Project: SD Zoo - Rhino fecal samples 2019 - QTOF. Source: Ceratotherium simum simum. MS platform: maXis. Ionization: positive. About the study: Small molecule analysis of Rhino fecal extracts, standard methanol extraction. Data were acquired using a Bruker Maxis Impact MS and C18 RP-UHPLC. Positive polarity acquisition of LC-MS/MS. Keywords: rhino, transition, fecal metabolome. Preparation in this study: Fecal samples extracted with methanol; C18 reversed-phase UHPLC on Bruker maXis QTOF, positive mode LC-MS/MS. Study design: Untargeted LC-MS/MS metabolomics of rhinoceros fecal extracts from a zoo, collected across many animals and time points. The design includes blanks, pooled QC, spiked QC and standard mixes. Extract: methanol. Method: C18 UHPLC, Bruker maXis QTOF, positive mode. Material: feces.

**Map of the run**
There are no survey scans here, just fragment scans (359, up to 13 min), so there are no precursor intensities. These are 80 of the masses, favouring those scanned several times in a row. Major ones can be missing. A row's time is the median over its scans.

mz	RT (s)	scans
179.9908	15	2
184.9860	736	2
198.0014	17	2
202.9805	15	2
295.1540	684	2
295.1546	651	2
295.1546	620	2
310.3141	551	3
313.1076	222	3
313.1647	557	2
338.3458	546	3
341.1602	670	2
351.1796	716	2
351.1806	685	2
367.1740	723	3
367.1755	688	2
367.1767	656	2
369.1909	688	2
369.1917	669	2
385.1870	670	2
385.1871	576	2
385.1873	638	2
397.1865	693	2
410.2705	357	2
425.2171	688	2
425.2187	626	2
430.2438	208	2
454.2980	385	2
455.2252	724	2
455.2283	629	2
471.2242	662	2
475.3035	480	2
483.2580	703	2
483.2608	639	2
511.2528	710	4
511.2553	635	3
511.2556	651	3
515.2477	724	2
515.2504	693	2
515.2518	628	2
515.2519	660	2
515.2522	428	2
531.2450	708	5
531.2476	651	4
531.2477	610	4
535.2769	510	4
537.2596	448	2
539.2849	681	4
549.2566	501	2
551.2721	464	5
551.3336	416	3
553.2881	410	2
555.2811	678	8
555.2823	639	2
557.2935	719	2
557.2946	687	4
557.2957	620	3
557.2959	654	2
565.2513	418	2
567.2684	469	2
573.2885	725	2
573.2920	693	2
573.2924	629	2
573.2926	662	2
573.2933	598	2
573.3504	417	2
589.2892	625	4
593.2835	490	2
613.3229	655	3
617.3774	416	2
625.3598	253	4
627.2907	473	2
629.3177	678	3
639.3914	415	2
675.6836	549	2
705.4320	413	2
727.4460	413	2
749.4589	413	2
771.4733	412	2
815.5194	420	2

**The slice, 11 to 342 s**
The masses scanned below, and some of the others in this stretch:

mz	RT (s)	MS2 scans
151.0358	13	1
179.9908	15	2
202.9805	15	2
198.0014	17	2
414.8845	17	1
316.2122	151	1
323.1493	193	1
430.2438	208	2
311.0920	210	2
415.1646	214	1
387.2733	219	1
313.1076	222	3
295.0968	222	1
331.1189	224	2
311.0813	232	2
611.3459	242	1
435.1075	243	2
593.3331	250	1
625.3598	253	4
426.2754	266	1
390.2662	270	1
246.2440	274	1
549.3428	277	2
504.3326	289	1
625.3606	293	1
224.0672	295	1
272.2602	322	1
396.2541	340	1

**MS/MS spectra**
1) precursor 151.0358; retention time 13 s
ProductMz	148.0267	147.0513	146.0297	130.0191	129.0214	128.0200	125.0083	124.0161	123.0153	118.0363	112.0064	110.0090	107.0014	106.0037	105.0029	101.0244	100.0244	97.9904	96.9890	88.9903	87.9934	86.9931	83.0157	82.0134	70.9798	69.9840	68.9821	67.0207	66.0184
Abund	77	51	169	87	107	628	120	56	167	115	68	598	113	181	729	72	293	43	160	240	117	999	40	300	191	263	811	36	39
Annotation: Likely magnesium adduct ion: MgC5H7N2O2+. Confidence 0.53.

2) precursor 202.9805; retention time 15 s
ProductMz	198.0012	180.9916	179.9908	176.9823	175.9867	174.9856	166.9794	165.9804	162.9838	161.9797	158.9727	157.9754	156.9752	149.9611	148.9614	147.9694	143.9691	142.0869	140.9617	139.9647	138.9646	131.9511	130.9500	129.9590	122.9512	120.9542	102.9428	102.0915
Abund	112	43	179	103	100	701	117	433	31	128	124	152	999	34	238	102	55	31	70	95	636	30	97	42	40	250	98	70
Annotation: Likely inorganic or metal-containing ion. Confidence 0.80.

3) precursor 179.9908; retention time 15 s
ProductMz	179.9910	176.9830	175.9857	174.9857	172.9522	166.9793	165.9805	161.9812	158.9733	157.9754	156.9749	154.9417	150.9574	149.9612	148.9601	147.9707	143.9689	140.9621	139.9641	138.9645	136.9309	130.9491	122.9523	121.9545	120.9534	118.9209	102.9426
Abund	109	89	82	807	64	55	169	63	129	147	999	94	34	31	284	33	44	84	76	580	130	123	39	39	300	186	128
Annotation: Likely inorganic or metal-containing ion. Confidence 0.80.

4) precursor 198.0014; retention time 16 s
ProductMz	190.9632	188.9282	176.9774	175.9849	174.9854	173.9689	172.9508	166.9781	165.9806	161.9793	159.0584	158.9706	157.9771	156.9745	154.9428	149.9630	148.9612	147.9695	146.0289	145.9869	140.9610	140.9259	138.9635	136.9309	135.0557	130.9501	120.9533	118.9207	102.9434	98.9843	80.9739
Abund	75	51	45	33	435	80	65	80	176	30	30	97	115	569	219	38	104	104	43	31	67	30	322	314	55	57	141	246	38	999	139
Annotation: Likely inorganic or metal-containing ion. Confidence 0.80.

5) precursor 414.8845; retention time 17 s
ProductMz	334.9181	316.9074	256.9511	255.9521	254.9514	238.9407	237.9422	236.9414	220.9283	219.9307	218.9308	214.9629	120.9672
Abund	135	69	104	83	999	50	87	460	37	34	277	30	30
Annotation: Likely inorganic or metal-containing ion. Confidence 0.80.

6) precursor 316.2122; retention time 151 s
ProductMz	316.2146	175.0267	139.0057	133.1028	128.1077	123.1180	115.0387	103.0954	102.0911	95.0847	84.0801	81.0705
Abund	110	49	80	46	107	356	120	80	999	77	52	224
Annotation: C16H30NO5+; most likely C16H29NO5 as [M+H]+. No structure assigned. Confidence 0.90. Likely class: Fatty Acyls.
Assigned peaks: 316.2146: precursor; 128.1077: C7H14NO+; 123.1180: C9H15+; 115.0387: C5H7O3+; 102.0911: C5H12NO+; 95.0847: C7H11+; 84.0801: C5H10N+; 81.0705: C6H9+
Chance of each structure for C16H29NO5 [M+H]+: COC(=O)CCC(=O)OCCN1C(C)(C)CC(O)CC1(C)C 0.11; CC1(C)CC(OC(=O)CCCC(=O)O)CC(C)(C)N1CCO (in silico) 0.03; COC(=O)CCC(=O)OC1CC(C)(C)N(CCO)C(C)(C)C1 (in silico) 0.03; none of these 0.83

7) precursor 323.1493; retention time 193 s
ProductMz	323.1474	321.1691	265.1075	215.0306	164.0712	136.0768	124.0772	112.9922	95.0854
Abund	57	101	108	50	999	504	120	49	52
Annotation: Low-mass fragments fit 136.0768 C8H10NO+, 95.0854 C7H11+. Commonly read as 136.0768 (tyrosine immonium), though other structures fit.

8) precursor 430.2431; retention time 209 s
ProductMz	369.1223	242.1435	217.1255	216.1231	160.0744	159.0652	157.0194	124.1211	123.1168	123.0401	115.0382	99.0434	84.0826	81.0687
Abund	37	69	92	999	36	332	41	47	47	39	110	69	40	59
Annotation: [M+H]+ of C21H35NO8, probably COC(=O)CCC(=O)OCCN1C(C)(C)CC(OC(=O)CCC(=O)OC)CC1(C)C. Confidence 0.77. Likely class: Carboxylic acids and derivatives.
Assigned peaks: 216.1231: C10H18NO4+; 159.0652: C7H11O4+ (piece *CCOC(=O)CCC(=O)OC); 123.1168: C9H15+; 115.0382: C5H7O3+ (piece *C(=O)CCC(=O)OC); 99.0434: C5H7O2+; 81.0687: C6H9+
Chance of each structure for C21H35NO8 [M+H]+: COC(=O)CCC(=O)OCCN1C(C)(C)CC(OC(=O)CCC(=O)OC)CC1(C)C 0.77; none of these 0.23

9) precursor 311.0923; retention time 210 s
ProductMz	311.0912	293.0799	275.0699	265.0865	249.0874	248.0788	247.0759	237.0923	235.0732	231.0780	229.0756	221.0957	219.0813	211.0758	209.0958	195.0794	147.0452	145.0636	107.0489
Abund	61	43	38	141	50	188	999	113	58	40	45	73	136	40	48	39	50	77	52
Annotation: C18H15O5+; most likely C18H14O5 as [M+H]+. No structure assigned. Confidence 0.87.
Assigned peaks: 311.0912: precursor; 293.0799: C18H13O4+; 265.0865: C17H13O3+; 247.0759: C17H11O2+; 237.0923: C16H13O2+; 221.0957: C16H13O+; 219.0813: C16H11O+; 211.0758: C14H11O2+; 209.0958: C15H13O+; 147.0452: C9H7O2+; 107.0489: C7H7O+

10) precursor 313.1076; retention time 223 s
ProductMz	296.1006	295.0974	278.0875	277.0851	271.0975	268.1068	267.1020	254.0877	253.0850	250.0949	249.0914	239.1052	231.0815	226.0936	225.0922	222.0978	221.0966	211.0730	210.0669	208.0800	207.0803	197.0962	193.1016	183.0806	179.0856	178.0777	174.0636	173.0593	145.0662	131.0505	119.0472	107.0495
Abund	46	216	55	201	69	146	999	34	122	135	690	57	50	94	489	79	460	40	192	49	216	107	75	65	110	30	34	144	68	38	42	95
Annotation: C18H17O5+; most likely C18H16O5 as [M+H]+. No structure assigned. Confidence 0.90.
Assigned peaks: 295.0974: C18H15O4+; 277.0851: C18H13O3+; 271.0975: C16H15O4+; 267.1020: C17H15O3+; 253.0850: C16H13O3+; 249.0914: C17H13O2+; 239.1052: C16H15O2+; 231.0815: C17H11O+; 225.0922: C15H13O2+; 221.0966: C16H13O+; 207.0803: C15H11O+; 197.0962: C14H13O+; 193.1016: C15H13+; 183.0806: C13H11O+; 179.0856: C14H11+; 173.0593: C11H9O2+; 107.0495: C7H7O+

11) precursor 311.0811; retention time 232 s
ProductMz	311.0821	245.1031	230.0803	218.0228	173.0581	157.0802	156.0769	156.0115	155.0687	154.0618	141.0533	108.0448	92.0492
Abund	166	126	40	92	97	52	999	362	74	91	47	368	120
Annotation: [M+H]+ of C12H14N4O4S, probably Sulfadimethoxine, COc1cc(NS(=O)(=O)c2ccc(N)cc2)nc(OC)n1. Confidence 0.79. Likely class: Benzene and substituted derivatives.
Assigned peaks: 311.0821: precursor; 245.1031: C12H13N4O2+; 218.0228: C6H8N3O4S+ (piece *S(=O)(=O)Nc1cc(OC)nc(OC)n1); 156.0769: C6H10N3O2+ (piece *Nc1cc(OC)nc(OC)n1); 156.0115: C6H6NO2S+ (piece *S(=O)(=O)c1ccc(N)cc1); 154.0618: C6H8N3O2+ (piece *Nc1cc(OC)nc(OC)n1); 108.0448: C6H6NO+; 92.0492: C6H6N+ (piece *c1ccc(N)cc1)
Chance of each structure for C12H14N4O4S [M+H]+: Sulfadimethoxine, COc1cc(NS(=O)(=O)c2ccc(N)cc2)nc(OC)n1 0.79; sulphamoprine, COc1cc(OC)nc(NS(=O)(=O)c2ccc(N)cc2)n1 0.09; Sulfadoxine, COc1ncnc(NS(=O)(=O)c2ccc(N)cc2)c1OC 0.05; none of these 0.07

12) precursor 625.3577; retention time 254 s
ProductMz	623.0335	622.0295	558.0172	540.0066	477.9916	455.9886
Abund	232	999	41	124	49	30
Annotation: Tentative composition C34H49N4O7+. A better scan would help confirm this. Some main peaks are unassigned, so the spectrum may be mixed.

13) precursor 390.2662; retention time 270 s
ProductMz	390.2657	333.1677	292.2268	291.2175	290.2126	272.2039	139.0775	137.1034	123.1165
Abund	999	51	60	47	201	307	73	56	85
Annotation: Tentative composition C23H36NO4+. A better scan would help confirm this.

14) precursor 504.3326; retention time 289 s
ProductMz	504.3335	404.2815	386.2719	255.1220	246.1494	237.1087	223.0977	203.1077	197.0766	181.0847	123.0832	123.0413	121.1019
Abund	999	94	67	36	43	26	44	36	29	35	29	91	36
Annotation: Tentative composition C27H47NNaO6+. A better scan would help confirm this. Confidence 0.73.
Assigned peaks: 504.3335: precursor; 404.2815: C24H38NO4+; 386.2719: C24H36NO3+; 246.1494: C15H20NO2+; 203.1077: C13H15O2+; 121.1019: C9H13+

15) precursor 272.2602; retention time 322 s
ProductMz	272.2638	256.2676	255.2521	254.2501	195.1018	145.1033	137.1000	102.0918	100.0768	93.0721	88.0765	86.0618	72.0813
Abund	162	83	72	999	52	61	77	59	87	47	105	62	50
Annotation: C16H34NO2+; most likely C16H33NO2 as [M+H]+. No structure assigned. Confidence 0.78.
Assigned peaks: 254.2501: C16H32NO+; 102.0918: C5H12NO+; 100.0768: C5H10NO+; 88.0765: C4H10NO+; 72.0813: C4H10N+
Chance of each structure for C16H33NO2 [M+H]+: CCCCCCCCCCCCN1CCOC(O)C1 (in silico) 0.11; none of these 0.89

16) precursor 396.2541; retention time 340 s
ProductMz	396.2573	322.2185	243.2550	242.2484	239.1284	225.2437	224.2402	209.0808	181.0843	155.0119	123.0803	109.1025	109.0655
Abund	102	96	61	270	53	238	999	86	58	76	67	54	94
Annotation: C18H39NO6P+; most likely C18H38NO6P as [M+H]+. No structure assigned. Some main peaks are unassigned, so the spectrum may be mixed.

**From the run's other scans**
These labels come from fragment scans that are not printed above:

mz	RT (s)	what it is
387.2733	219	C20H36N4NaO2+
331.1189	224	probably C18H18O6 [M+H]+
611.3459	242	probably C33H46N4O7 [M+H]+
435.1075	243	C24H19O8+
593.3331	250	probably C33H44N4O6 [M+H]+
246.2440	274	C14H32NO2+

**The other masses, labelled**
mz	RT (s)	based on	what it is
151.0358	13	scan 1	probably a magnesium adduct ion
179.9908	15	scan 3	probably an inorganic or metal-containing ion
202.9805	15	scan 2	probably an inorganic or metal-containing ion
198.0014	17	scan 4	probably an inorganic or metal-containing ion
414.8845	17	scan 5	probably an inorganic or metal-containing ion
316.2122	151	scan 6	probably C16H29NO5 [M+H]+
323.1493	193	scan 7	unassigned
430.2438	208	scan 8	likely COC(=O)CCC(=O)OCCN1C(C)(C)CC(OC(=O)CCC(=O)OC)CC1(C)C, C21H35NO8 [M+H]+, usually a lab contaminant
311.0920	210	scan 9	probably C18H14O5 [M+H]+
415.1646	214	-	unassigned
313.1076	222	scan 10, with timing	probably [M+H-H2O]+ of the molecule that gives 331.1189 (C18H18O6)
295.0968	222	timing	probably [M+H-2H2O]+ of the molecule that gives 331.1189 (C18H18O6)
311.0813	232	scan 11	likely Sulfadimethoxine, C12H14N4O4S [M+H]+, often an added standard
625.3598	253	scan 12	tentatively C34H49N4O7+ (the spectrum may be mixed)
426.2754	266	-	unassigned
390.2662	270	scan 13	tentatively C23H36NO4+
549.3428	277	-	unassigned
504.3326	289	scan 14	tentatively C27H47NNaO6+
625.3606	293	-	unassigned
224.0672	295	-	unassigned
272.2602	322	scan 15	probably C16H33NO2 [M+H]+
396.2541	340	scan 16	probably C18H38NO6P [M+H]+ (the spectrum may be mixed)

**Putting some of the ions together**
- At 224 s, 3 masses probably come from one molecule, C18H18O6: 331.1189 [M+H]+, 313.1076 [M+H-H2O]+ and 295.0968 [M+H-2H2O]+.